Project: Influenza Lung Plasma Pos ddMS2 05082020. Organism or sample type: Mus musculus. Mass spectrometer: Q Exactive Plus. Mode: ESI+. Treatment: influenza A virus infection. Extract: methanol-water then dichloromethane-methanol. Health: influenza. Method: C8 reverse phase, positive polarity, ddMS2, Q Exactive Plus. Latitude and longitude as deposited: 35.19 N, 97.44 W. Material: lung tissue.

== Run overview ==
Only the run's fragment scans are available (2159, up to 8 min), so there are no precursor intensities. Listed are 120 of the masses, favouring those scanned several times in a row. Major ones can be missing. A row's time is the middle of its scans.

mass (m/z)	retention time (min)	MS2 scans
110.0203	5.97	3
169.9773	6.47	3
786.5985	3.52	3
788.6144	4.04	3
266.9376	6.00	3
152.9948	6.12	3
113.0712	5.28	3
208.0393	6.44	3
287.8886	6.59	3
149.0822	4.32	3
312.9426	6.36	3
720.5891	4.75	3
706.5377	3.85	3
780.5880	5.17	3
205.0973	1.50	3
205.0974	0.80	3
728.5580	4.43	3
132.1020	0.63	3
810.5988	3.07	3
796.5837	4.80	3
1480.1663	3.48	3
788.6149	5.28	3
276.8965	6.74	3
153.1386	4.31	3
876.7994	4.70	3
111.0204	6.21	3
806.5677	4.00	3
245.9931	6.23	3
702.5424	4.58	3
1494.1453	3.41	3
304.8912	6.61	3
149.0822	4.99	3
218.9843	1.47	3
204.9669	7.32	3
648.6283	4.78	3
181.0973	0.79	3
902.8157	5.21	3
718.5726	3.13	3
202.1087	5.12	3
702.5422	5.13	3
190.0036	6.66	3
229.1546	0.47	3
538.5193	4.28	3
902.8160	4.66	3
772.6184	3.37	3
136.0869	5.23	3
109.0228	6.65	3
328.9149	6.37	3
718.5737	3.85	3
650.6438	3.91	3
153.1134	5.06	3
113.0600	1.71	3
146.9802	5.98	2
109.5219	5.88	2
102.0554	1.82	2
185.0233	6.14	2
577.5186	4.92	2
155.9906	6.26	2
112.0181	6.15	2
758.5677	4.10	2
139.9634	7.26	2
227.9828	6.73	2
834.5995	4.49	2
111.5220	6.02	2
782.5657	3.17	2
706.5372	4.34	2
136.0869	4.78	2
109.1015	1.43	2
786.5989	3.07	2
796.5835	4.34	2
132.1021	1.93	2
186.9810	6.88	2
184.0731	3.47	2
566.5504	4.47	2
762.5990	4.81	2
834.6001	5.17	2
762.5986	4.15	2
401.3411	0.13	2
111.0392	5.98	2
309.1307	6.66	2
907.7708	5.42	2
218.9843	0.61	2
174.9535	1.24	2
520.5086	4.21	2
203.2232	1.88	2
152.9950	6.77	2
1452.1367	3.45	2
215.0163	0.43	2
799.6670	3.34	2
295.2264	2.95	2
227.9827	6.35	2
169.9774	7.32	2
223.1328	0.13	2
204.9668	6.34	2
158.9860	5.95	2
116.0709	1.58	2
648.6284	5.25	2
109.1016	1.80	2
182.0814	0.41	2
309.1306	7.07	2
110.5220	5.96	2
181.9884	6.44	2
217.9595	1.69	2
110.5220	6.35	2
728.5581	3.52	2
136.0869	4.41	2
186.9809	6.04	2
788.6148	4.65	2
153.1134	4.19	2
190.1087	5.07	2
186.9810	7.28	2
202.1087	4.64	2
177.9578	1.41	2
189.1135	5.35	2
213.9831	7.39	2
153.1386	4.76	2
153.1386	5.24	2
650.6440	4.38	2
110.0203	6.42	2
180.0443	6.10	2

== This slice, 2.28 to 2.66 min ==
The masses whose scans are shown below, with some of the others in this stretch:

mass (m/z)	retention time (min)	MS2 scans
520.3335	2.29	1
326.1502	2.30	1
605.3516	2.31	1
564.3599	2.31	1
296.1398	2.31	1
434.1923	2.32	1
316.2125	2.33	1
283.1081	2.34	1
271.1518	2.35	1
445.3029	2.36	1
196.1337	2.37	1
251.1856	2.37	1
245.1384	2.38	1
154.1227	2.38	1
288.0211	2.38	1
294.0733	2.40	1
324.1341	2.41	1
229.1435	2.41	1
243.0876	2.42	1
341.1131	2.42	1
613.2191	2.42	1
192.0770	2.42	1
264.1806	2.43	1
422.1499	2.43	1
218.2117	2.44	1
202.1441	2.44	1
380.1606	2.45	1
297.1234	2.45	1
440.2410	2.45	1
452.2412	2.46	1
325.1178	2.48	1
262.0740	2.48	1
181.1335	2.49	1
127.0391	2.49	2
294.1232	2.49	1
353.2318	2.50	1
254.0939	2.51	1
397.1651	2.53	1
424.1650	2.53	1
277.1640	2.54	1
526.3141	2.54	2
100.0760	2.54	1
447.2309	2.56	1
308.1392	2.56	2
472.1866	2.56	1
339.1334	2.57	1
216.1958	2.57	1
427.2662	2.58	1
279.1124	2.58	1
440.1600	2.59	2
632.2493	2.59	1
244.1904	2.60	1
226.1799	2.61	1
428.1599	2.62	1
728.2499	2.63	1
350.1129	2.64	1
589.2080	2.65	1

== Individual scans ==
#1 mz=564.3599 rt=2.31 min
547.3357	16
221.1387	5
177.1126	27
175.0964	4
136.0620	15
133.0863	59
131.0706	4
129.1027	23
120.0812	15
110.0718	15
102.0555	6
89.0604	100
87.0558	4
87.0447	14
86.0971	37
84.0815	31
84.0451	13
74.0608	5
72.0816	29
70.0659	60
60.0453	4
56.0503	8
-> Ion formula C24H54NO13+; adduct and structure open.
Peak formulas, by exact mass: 547.3357 C24H51O13+ loss of NH3; 221.1387 C10H21O5+; 177.1126 C8H17O4+; 133.0863 C6H13O3+; 89.0604 C4H9O2+; 87.0447 C4H7O2+

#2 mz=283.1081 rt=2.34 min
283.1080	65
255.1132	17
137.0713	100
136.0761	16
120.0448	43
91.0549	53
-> Ion formula probably C16H15N2O3+.
Peak formulas, by exact mass: 283.1080 C16H15N2O3+ precursor; 255.1132 C15H15N2O2+ loss of CO; 137.0713 C7H9N2O+; 136.0761 C8H10NO+; 120.0448 C7H6NO+; 91.0549 C7H7+

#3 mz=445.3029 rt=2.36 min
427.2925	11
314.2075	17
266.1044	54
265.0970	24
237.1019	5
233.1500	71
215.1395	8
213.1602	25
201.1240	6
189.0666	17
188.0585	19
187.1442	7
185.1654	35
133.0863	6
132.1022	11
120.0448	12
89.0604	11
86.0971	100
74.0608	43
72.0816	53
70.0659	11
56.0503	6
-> Likely formula C21H40N4O6 ([M+H]+, ion C21H41N4O6+).
Peak formulas, by exact mass: 427.2925 C21H39N4O5+ loss of H2O; 233.1500 C10H21N2O4+; 215.1395 C10H19N2O3+; 213.1602 C11H21N2O2+; 201.1240 C9H17N2O3+; 189.0666 C10H9N2O2+; 188.0585 C10H8N2O2+•; 187.1442 C9H19N2O2+; 185.1654 C10H21N2O+; 132.1022 C6H14NO2+; 120.0448 C7H6NO+; 86.0971 C5H12N+; 74.0608 C3H8NO+; 72.0816 C4H10N+; 70.0659 C4H8N+; 56.0503 C3H6N+

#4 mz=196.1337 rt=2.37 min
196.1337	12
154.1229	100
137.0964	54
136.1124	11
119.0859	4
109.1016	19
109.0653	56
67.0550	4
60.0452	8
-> Ion formula C11H18NO2+; adduct and structure open.
Peak formulas, by exact mass: 196.1337 C11H18NO2+ precursor; 154.1229 C9H16NO+ loss of C2H2O; 137.0964 C9H13O+ loss of C2H5NO; 136.1124 C9H14N+ loss of C2H4O2; 109.1016 C8H13+ loss of C3H5NO2; 109.0653 C7H9O+ loss of C4H9NO; 60.0452 C2H6NO+

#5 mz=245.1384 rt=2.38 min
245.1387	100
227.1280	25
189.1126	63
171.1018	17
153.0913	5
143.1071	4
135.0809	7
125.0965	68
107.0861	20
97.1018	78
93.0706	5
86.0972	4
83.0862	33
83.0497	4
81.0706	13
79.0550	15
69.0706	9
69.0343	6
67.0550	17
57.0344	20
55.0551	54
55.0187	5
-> Ion formula C12H21O5+; adduct and structure open.
Peak formulas, by exact mass: 245.1387 C12H21O5+ precursor; 189.1126 C9H17O4+ loss of C3H4O; 171.1018 C9H15O3+ loss of C3H6O2; 153.0913 C9H13O2+ loss of C3H8O3; 143.1071 C8H15O2+; 135.0809 C9H11O+; 125.0965 C8H13O+; 107.0861 C8H11+; 97.1018 C7H13+; 93.0706 C7H9+; 83.0862 C6H11+; 83.0497 C5H7O+; 81.0706 C6H9+; 79.0550 C6H7+; 69.0706 C5H9+; 69.0343 C4H5O+; 67.0550 C5H7+; 57.0344 C3H5O+; 55.0551 C4H7+; 55.0187 C3H3O+

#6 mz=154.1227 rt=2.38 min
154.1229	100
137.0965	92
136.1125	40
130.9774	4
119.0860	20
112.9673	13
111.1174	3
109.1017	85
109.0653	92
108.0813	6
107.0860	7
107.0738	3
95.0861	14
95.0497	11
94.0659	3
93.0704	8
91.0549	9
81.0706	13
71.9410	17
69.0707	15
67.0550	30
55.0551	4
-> Ion formula C9H16NO+; adduct and structure open.
Peak formulas, by exact mass: 154.1229 C9H16NO+ precursor; 137.0965 C9H13O+ loss of NH3; 136.1125 C9H14N+ loss of H2O; 119.0860 C9H11+ loss of H2O + NH3; 109.1017 C8H13+ loss of CH3NO; 109.0653 C7H9O+ loss of C2H7N; 108.0813 C7H10N+ loss of C2H6O; 107.0860 C8H11+ loss of CH5NO; 95.0861 C7H11+ loss of C2H5NO; 95.0497 C6H7O+ loss of C3H9N; 93.0704 C7H9+ loss of C2H7NO; 91.0549 C7H7+; 81.0706 C6H9+ loss of C3H7NO; 69.0707 C5H9+ loss of C4H7NO; 67.0550 C5H7+ loss of C4H9NO; 55.0551 C4H7+ loss of C5H9NO

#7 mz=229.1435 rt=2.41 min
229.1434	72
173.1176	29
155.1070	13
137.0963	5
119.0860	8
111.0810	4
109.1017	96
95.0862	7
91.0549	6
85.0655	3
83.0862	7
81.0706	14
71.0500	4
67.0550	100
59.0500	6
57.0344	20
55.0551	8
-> Ion formula C12H21O4+; adduct and structure open.
Peak formulas, by exact mass: 229.1434 C12H21O4+ precursor; 173.1176 C9H17O3+ loss of C3H4O; 155.1070 C9H15O2+ loss of C3H6O2; 137.0963 C9H13O+ loss of C3H8O3; 119.0860 C9H11+; 111.0810 C7H11O+; 109.1017 C8H13+; 95.0862 C7H11+; 91.0549 C7H7+; 83.0862 C6H11+; 81.0706 C6H9+; 67.0550 C5H7+; 59.0500 C3H7O+; 57.0344 C3H5O+; 55.0551 C4H7+

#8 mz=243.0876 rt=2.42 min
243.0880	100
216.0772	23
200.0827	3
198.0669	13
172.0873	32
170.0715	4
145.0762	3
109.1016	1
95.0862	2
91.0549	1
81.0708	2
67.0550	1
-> Level 2: lumichrome | C12H10N4O2 | [M+H]+ | Cc1cc2nc3nc(O)nc(O)c3nc2cc1C.
Peak formulas, by exact mass: 243.0880 C12H11N4O2+ precursor; 216.0772 C11H10N3O2+ loss of HCN; 200.0827 C11H10N3O+ loss of HNCO; 198.0669 C11H8N3O+ loss of CH3NO; 172.0873 C10H10N3+ loss of C2HNO2; 170.0715 C10H8N3+ loss of C2H3NO2; 145.0762 C9H9N2+ loss of C3H2N2O2

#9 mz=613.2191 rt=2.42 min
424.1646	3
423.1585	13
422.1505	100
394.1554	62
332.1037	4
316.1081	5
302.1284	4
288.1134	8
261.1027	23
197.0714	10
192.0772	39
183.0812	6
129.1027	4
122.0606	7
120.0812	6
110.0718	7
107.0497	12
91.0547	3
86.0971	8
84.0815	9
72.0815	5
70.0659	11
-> Small ions: 122.0606 C7H8NO+, 120.0812 C8H10N+, 110.0718 C5H8N3+, 107.0497 C7H7O+, 86.0971 C5H12N+, 84.0815 C5H10N+, 70.0659 C4H8N+. No formula scored well. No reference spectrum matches.

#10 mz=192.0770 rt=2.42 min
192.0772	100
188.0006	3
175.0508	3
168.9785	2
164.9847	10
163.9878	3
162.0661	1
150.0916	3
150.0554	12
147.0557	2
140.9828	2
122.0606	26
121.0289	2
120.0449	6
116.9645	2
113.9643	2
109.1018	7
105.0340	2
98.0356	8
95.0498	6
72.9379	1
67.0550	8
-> Likely formula C9H9N3O2 ([M+H]+, ion C9H10N3O2+).
Peak formulas, by exact mass: 192.0772 C9H10N3O2+ precursor; 175.0508 C9H7N2O2+ loss of NH3; 162.0661 C8H8N3O+ loss of CH2O; 150.0554 C8H8NO2+ loss of CH2N2; 147.0557 C8H7N2O+ loss of CH3NO; 122.0606 C7H8NO+ loss of C2H2N2O; 121.0289 C7H5O2+ loss of C2H5N3; 120.0449 C7H6NO+ loss of C2H4N2O; 105.0340 C7H5O+ loss of C2H5N3O; 98.0356 C3H4N3O+ loss of C6H6O; 95.0498 C6H7O+ loss of C3H3N3O; 67.0550 C5H7+
Chance of each structure for C9H9N3O2 [M+H]+: Nc1cc(=O)n(-c2ccccc2O)[nH]1 (in silico): 0.06; Nc1cc(=O)n(-c2cccc(O)c2)[nH]1 (in silico): 0.06; other: 0.88

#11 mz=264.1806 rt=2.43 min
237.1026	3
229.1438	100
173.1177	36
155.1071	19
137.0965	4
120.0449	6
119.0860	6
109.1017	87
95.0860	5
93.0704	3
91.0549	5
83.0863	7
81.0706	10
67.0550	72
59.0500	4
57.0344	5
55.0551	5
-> Tentatively the lipid MG 9:1;O (C12H22O5, [M+NH4]+).
Peak formulas, by exact mass: 229.1438 C12H21O4+ loss of H2O + NH3; 173.1177 C9H17O3+ loss of C3H9NO2; 155.1071 C9H15O2+; 137.0965 C9H13O+; 119.0860 C9H11+; 109.1017 C8H13+; 95.0860 C7H11+; 91.0549 C7H7+; 83.0863 C6H11+; 81.0706 C6H9+; 67.0550 C5H7+; 59.0500 C3H7O+; 57.0344 C3H5O+; 55.0551 C4H7+

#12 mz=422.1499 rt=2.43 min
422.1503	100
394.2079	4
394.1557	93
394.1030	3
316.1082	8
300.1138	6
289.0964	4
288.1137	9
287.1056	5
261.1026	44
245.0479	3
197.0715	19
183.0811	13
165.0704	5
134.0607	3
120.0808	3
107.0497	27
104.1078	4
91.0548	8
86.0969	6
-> Level 3: C26H19N3O3 | [M+H]+ | dehydrocoelenterazine or isomer | O=C1C(=Cc2ccc(O)cc2)N=C2C(Cc3ccccc3)=NC(c3ccc(O)cc3)=CN12.
Peak formulas, by exact mass: 422.1503 C26H20N3O3+ precursor; 394.1557 C25H20N3O2+ loss of CO; 300.1138 C19H14N3O+; 288.1137 C18H14N3O+; 261.1026 C17H13N2O+; 183.0811 C13H11O+; 107.0497 C7H7O+; 91.0548 C7H7+

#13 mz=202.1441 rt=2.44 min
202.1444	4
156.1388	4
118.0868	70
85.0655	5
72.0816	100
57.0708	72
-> Likely formula C10H19NO3 ([M+H]+, ion C10H20NO3+).
Peak formulas, by exact mass: 202.1444 C10H20NO3+ precursor; 118.0868 C5H12NO2+ loss of C5H8O; 85.0655 C5H9O+; 72.0816 C4H10N+; 57.0708 C4H9+
Chance of each structure for C10H19NO3 [M+H]+: 3-methyl-2-(2-methylbutanoylamino)butanoic acid, CCC(C)C(=O)NC(C(=O)O)C(C)C (in silico): 0.07; CC(C)CC(=O)NC(C(=O)O)C(C)C: 0.04; other: 0.89

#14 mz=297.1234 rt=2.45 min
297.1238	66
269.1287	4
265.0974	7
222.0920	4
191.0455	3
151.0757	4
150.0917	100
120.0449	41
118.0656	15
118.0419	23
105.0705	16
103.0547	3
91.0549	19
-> Likely formula C17H16N2O3 ([M+H]+, ion C17H17N2O3+).
Peak formulas, by exact mass: 297.1238 C17H17N2O3+ precursor; 222.0920 C15H12NO+ loss of C2H5NO2; 150.0917 C9H12NO+; 120.0449 C7H6NO+; 118.0656 C8H8N+; 118.0419 C8H6O+•; 105.0705 C8H9+; 91.0549 C7H7+

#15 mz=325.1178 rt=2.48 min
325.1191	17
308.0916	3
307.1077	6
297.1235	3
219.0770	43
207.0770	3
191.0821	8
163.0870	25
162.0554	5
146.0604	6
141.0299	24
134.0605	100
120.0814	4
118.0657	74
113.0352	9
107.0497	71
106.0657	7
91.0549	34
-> Likely formula C18H16N2O4 ([M+H]+, ion C18H17N2O4+).
Peak formulas, by exact mass: 325.1191 C18H17N2O4+ precursor; 219.0770 C11H11N2O3+; 191.0821 C10H11N2O2+; 163.0870 C9H11N2O+; 162.0554 C9H8NO2+; 146.0604 C9H8NO+; 141.0299 C5H5N2O3+; 134.0605 C8H8NO+; 118.0657 C8H8N+; 113.0352 C4H5N2O2+; 107.0497 C7H7O+; 106.0657 C7H8N+; 91.0549 C7H7+

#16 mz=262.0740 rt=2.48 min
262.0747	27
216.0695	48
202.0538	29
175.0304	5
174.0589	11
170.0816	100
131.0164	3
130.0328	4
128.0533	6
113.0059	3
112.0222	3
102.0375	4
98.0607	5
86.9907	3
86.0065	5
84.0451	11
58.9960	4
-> Ion formula C10H16NO5S+; adduct and structure open.
Peak formulas, by exact mass: 262.0747 C10H16NO5S+ precursor; 216.0695 C9H14NO3S+ loss of CH2O2; 202.0538 C8H12NO3S+ loss of C2H4O2; 174.0589 C7H12NO2S+ loss of C3H4O3; 170.0816 C8H12NO3+ loss of C2H4O2S; 128.0533 C6H10NS+; 98.0607 C5H8NO+; 86.0065 C3H4NS+; 84.0451 C4H6NO+; 58.9960 C2H3S+
Chance of each structure for C10H17NO6S [M+H-H2O]+: O=C(O)CCCC(NC(CCS)C(=O)O)C(=O)O: 0.06; CSCCC(NC(CCC(=O)O)C(=O)O)C(=O)O: 0.04; other: 0.90

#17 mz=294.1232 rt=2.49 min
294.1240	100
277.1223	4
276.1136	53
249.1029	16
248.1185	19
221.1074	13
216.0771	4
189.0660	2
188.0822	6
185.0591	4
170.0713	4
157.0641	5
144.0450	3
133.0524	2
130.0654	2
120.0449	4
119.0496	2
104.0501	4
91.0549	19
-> Likely formula C17H15N3O2 ([M+H]+, ion C17H16N3O2+).
Peak formulas, by exact mass: 294.1240 C17H16N3O2+ precursor; 276.1136 C17H14N3O+ loss of H2O; 249.1029 C16H13N2O+ loss of CH3NO; 248.1185 C16H14N3+ loss of CH2O2; 216.0771 C11H10N3O2+ loss of C6H6; 188.0822 C10H10N3O+; 170.0713 C10H8N3+; 144.0450 C9H6NO+; 120.0449 C7H6NO+; 104.0501 C7H6N+; 91.0549 C7H7+
Chance of each structure for C17H15N3O2 [M+H]+: 4-(6-benzyl-4-hydroxy-5-iminopyrazin-2-yl)phenol, N=c1c(Cc2ccccc2)nc(-c2ccc(O)cc2)cn1O: 0.17; other: 0.83

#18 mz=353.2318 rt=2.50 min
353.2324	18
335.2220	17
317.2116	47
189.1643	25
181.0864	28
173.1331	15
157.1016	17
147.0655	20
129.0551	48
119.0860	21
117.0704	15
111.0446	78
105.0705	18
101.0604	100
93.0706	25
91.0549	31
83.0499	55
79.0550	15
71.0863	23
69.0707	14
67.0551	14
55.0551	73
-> Ion formula C20H33O5+; adduct and structure open.
Peak formulas, by exact mass: 353.2324 C20H33O5+ precursor; 317.2116 C20H29O3+ loss of 2 H2O; 189.1643 C14H21+; 181.0864 C10H13O3+; 173.1331 C13H17+; 157.1016 C12H13+; 147.0655 C6H11O4+; 129.0551 C6H9O3+; 119.0860 C9H11+; 117.0704 C9H9+; 111.0446 C6H7O2+; 105.0705 C8H9+; 101.0604 C5H9O2+; 93.0706 C7H9+; 91.0549 C7H7+; 83.0499 C5H7O+; 79.0550 C6H7+; 71.0863 C5H11+; 69.0707 C5H9+; 67.0551 C5H7+; 55.0551 C4H7+

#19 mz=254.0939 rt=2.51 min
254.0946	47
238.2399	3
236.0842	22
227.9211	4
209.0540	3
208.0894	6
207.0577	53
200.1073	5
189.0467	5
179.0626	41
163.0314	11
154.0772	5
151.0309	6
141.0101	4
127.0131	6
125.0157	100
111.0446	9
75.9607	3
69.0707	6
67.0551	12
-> Likely formula C13H16ClNO2 ([M+H]+, ion C13H17ClNO2+).
Peak formulas, by exact mass: 254.0946 C13H17ClNO2+ precursor; 236.0842 C13H15ClNO+ loss of H2O; 208.0894 C12H15ClN+ loss of CH2O2; 207.0577 C12H12ClO+ loss of CH5NO; 200.1073 C13H14NO+; 189.0467 C12H10Cl+; 179.0626 C11H12Cl+ loss of C2H5NO2; 163.0314 C10H8Cl+ loss of C3H9NO2; 151.0309 C9H8Cl+; 141.0101 C7H6ClO+; 125.0157 C7H6Cl+; 111.0446 C6H7O2+; 69.0707 C5H9+; 67.0551 C5H7+
Chance of each structure for C13H16ClNO2 [M+H]+: 2-(2-chlorophenyl)-2-[hydroxy(methyl)amino]cyclohexan-1-one, CN(O)C1(c2ccccc2Cl)CCCCC1=O: 0.45; Cyclohexanone, 2-(2-chlorophenyl)-6-hydroxy-2-(methylamino), CNC1(c2ccccc2Cl)CCCC(O)C1=O: 0.14; other: 0.41

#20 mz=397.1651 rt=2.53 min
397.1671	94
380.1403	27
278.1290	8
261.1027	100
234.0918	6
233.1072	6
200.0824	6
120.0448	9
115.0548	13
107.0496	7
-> Likely formula C24H20N4O2 ([M+H]+, ion C24H21N4O2+).
Peak formulas, by exact mass: 397.1671 C24H21N4O2+ precursor; 380.1403 C24H18N3O2+ loss of NH3; 261.1027 C17H13N2O+; 234.0918 C16H12NO+; 200.0824 C11H10N3O+; 120.0448 C7H6NO+; 115.0548 C9H7+; 107.0496 C7H7O+

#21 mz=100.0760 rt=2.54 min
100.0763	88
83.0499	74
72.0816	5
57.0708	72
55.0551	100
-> Ion formula C5H10NO+; adduct and structure open.
Peak formulas, by exact mass: 100.0763 C5H10NO+ precursor; 83.0499 C5H7O+ loss of NH3; 72.0816 C4H10N+ loss of CO; 57.0708 C4H9+ loss of HNCO; 55.0551 C4H7+ loss of CH3NO

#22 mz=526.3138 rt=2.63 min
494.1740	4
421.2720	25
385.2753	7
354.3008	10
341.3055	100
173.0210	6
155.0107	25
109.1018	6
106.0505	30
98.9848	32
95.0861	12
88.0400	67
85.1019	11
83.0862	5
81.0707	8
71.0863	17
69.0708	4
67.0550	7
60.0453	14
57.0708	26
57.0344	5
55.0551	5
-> [M+H]+ of LPS 18:0, C24H48NO9P.
Peak formulas, by exact mass: 421.2720 C21H42O6P+; 354.3008 C21H40NO3+; 341.3055 C21H41O3+; 173.0210 C3H10O6P+; 155.0107 C3H8O5P+; 109.1018 C8H13+; 106.0505 C3H8NO3+; 98.9848 H4O4P+; 95.0861 C7H11+; 88.0400 C3H6NO2+; 85.1019 C6H13+; 83.0862 C6H11+; 81.0707 C6H9+; 71.0863 C5H11+; 69.0708 C5H9+; 67.0550 C5H7+; 60.0453 C2H6NO+; 57.0708 C4H9+; 57.0344 C3H5O+; 55.0551 C4H7+

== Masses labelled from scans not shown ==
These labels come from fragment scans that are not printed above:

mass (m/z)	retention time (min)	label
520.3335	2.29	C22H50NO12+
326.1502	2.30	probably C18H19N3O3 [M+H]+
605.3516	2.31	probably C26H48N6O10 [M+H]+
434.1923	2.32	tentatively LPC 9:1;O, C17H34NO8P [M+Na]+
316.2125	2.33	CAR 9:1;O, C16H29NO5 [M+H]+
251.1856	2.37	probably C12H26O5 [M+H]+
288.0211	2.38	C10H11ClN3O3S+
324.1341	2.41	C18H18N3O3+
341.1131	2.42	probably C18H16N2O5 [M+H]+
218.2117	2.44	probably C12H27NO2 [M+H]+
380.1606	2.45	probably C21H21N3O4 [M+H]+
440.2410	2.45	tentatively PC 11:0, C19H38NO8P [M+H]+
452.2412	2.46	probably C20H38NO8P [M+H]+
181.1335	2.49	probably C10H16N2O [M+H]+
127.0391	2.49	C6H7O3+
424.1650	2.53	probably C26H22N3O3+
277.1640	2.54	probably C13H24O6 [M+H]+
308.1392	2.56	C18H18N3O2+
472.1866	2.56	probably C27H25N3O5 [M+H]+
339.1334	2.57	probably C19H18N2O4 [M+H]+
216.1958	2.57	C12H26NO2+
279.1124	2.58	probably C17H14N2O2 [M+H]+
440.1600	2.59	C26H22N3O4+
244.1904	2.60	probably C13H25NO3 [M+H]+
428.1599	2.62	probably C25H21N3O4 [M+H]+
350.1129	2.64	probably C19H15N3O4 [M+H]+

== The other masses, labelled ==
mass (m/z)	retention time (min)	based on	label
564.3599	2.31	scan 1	C24H54NO13+
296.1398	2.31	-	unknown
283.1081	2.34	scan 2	tentatively C16H15N2O3+
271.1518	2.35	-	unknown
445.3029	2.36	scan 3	probably C21H40N4O6 [M+H]+
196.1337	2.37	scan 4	C11H18NO2+
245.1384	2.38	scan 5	C12H21O5+
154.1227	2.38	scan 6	C9H16NO+
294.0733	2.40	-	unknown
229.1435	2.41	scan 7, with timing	probably [M+H-H2O]+ of the molecule that gives 264.1806 (tentatively MG 9:1;O)
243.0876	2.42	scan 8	putatively lumichrome, C12H10N4O2 [M+H]+
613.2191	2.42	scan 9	unknown
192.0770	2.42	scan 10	probably C9H9N3O2 [M+H]+
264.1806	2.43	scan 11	tentatively MG 9:1;O, C12H22O5 [M+NH4]+
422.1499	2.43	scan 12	tentatively dehydrocoelenterazine or an isomer, C26H19N3O3 [M+H]+
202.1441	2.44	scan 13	probably C10H19NO3 [M+H]+
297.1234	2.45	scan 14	probably C17H16N2O3 [M+H]+
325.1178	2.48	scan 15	probably C18H16N2O4 [M+H]+
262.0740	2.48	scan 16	C10H16NO5S+
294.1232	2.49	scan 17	probably C17H15N3O2 [M+H]+
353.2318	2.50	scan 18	C20H33O5+
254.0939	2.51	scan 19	probably C13H16ClNO2 [M+H]+
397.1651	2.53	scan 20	probably C24H20N4O2 [M+H]+
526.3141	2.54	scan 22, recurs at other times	LPS 18:0, C24H48NO9P [M+H]+ (perhaps background, or a peak's tail)
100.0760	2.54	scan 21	C5H10NO+
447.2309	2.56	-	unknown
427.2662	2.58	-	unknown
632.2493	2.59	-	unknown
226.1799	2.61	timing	probably [M+H-H2O]+ of the molecule that gives 244.1904 (C13H25NO3)
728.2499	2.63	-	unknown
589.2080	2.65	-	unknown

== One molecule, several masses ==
- At 2.43 min, 2 masses probably come from one molecule, tentatively MG 9:1;O (C12H22O5): 264.1806 [M+NH4]+ and 229.1435 [M+H-H2O]+.
- At 2.60 min, 2 masses probably come from one molecule, C13H25NO3: 244.1904 [M+H]+ and 226.1799 [M+H-H2O]+.